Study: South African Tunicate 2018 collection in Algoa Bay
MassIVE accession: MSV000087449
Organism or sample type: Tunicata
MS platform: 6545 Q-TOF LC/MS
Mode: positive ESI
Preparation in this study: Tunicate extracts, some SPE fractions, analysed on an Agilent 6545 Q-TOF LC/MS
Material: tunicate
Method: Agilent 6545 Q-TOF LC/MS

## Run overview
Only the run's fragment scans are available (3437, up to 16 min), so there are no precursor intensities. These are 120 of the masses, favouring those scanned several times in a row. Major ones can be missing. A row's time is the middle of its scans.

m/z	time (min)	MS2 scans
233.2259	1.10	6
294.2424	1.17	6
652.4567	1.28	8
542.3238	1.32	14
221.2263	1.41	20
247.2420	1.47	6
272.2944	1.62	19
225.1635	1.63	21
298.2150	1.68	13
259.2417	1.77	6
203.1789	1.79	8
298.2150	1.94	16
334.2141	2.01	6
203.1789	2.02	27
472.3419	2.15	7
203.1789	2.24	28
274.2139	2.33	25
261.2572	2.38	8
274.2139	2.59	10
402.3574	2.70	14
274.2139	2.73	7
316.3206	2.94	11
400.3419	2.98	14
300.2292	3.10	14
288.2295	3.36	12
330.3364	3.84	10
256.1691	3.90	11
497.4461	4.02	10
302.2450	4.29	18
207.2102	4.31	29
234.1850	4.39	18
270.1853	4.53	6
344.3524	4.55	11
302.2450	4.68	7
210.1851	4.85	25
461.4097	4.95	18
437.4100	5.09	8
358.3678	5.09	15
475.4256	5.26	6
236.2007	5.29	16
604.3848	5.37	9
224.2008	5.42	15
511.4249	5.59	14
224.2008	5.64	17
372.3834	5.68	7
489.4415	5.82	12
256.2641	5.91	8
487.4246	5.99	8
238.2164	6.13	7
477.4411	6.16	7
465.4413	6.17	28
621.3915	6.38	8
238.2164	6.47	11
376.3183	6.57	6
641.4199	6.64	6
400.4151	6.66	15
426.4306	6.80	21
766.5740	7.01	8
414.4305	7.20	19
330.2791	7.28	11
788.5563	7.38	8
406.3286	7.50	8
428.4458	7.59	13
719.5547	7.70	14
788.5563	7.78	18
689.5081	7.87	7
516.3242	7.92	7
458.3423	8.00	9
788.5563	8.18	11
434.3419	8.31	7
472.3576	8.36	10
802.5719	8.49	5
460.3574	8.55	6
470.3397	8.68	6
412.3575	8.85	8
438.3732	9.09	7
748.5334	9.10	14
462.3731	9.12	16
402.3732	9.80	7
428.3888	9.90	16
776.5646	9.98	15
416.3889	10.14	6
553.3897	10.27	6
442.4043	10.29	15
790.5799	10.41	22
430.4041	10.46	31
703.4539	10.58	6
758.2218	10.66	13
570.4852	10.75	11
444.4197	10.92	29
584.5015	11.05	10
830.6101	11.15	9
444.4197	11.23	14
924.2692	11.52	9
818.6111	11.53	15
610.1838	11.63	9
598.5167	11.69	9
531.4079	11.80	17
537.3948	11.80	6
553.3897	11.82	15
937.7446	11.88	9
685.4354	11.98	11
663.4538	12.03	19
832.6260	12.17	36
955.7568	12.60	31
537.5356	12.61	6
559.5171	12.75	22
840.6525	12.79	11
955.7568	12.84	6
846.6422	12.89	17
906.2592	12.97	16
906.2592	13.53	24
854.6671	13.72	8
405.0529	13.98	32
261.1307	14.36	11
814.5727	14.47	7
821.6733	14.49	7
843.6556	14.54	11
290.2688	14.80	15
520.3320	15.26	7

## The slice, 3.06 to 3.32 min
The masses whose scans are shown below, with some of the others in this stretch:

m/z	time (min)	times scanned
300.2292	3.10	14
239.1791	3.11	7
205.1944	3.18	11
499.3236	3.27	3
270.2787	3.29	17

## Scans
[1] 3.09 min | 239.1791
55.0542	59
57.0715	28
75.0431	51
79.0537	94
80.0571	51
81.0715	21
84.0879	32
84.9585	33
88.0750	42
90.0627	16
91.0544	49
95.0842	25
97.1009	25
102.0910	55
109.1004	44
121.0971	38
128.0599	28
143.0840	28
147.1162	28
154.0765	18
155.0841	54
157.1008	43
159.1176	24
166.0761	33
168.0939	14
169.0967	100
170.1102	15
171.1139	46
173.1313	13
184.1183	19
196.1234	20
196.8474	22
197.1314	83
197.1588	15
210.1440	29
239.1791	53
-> Tentative composition C18H23+. This scan alone may not settle the call.

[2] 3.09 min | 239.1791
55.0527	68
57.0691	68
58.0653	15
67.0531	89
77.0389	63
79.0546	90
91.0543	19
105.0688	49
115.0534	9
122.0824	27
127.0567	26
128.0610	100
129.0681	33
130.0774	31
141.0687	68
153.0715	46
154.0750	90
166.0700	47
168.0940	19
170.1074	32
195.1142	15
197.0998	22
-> Tentative composition C18H23+. This scan alone may not settle the call.

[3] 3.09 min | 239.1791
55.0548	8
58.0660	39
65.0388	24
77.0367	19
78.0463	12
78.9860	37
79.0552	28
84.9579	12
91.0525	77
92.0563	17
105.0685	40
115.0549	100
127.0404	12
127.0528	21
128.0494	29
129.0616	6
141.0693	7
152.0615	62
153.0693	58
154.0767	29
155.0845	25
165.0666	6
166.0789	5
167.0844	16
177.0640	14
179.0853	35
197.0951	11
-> Tentative composition C18H23+.

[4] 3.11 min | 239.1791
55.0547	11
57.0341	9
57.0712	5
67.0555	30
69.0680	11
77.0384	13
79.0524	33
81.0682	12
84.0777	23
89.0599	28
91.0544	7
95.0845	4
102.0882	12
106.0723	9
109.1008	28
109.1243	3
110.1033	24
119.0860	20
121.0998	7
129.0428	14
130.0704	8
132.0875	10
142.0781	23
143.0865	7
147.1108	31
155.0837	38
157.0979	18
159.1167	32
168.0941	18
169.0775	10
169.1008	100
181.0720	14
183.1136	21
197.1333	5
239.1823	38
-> Tentative composition C18H23+.

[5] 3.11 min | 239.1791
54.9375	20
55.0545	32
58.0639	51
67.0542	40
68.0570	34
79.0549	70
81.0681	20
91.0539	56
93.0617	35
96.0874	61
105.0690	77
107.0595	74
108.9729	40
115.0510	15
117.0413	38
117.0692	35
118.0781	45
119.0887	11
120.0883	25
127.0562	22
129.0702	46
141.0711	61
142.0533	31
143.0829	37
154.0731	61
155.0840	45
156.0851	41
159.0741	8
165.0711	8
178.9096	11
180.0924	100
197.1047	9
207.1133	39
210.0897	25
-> Tentative composition C18H23+. Some main peaks are unassigned, so the spectrum may be mixed.

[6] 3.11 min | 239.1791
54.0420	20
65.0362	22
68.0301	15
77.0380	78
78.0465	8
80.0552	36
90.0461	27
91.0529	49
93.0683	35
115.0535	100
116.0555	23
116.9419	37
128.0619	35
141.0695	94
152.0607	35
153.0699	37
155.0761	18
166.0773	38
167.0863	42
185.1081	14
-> Tentative composition C18H23+. Estimated probability 0.81.
Assigned peaks:
m/z 167.0863 C13H11+ loss of C5H12
m/z 153.0699 C12H9+ loss of C6H14
m/z 141.0695 C11H9+ loss of C7H14
m/z 128.0619 C10H8+•
m/z 115.0535 C9H7+
m/z 90.0461 C7H6+•
m/z 77.0380 C6H5+

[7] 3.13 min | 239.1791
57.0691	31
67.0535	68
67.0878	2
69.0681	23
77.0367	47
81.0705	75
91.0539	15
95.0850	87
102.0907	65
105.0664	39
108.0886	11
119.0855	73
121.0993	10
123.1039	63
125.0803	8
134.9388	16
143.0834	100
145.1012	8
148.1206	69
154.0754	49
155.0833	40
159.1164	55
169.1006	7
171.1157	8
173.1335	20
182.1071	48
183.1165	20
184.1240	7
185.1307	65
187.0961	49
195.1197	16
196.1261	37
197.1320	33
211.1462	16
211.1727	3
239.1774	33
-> Tentative composition C18H23+.

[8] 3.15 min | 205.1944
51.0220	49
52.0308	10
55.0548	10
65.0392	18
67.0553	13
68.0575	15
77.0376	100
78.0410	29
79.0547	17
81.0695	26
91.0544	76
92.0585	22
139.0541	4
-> Ion formula C15H25+; adduct and structure open. Estimated probability 1.00.
Assigned peaks:
m/z 91.0544 C7H7+
m/z 81.0695 C6H9+
m/z 79.0547 C6H7+
m/z 77.0376 C6H5+
m/z 65.0392 C5H5+
m/z 55.0548 C4H7+
m/z 51.0220 C4H3+

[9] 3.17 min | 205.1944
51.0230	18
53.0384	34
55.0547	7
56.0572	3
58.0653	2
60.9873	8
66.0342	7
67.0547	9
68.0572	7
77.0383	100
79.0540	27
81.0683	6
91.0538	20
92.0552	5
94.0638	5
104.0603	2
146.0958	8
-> Ion formula C15H25+; adduct and structure open. Estimated probability 1.00.
Assigned peaks:
m/z 91.0538 C7H7+
m/z 79.0540 C6H7+
m/z 77.0383 C6H5+
m/z 67.0547 C5H7+
m/z 55.0547 C4H7+
m/z 53.0384 C4H5+
m/z 51.0230 C4H3+

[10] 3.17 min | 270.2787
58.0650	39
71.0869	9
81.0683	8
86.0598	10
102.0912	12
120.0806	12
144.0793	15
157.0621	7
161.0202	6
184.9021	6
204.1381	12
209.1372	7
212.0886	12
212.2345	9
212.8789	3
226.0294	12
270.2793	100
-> Ion formula C17H36NO+; adduct and structure open. This scan alone may not settle the call.

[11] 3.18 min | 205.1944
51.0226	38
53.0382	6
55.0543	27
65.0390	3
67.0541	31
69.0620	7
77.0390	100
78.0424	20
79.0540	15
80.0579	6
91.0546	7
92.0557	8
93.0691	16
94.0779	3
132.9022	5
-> Ion formula C15H25+; adduct and structure open. Estimated probability 1.00.
Assigned peaks:
m/z 93.0691 C7H9+
m/z 91.0546 C7H7+
m/z 79.0540 C6H7+
m/z 77.0390 C6H5+
m/z 67.0541 C5H7+
m/z 55.0543 C4H7+
m/z 53.0382 C4H5+
m/z 51.0226 C4H3+

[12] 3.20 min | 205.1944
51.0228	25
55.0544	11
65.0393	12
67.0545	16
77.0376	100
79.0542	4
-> Ion formula C15H25+; adduct and structure open. Estimated probability 0.99.
Assigned peaks:
m/z 77.0376 C6H5+
m/z 67.0545 C5H7+
m/z 65.0393 C5H5+
m/z 55.0544 C4H7+
m/z 51.0228 C4H3+

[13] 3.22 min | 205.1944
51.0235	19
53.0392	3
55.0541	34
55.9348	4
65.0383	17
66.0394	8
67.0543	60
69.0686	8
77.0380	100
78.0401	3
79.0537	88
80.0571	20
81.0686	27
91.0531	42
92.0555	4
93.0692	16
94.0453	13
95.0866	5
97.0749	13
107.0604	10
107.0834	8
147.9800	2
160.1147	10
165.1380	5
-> Ion formula C15H25+; adduct and structure open. Estimated probability 1.00.
Assigned peaks:
m/z 93.0692 C7H9+
m/z 79.0537 C6H7+
m/z 77.0380 C6H5+
m/z 67.0543 C5H7+
m/z 65.0383 C5H5+
m/z 55.0541 C4H7+
m/z 51.0235 C4H3+

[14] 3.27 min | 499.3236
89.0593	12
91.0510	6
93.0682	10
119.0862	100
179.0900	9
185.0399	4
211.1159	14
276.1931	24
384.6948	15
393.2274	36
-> Low-mass fragments fit 119.0862 C9H11+, 89.0593 C4H9O2+.

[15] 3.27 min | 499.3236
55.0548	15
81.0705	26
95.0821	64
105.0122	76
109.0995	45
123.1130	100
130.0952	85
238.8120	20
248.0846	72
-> Low-mass fragments fit 81.0705 C6H9+, 55.0548 C4H7+.

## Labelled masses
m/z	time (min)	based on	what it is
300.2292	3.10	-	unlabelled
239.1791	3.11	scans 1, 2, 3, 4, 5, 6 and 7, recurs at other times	tentatively C18H23+ (perhaps background, or a peak's tail)
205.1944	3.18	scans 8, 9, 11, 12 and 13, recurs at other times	C15H25+ (perhaps background, or a peak's tail)
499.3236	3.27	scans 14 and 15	unlabelled
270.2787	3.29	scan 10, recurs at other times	probably C17H36NO+ (perhaps background, or a peak's tail)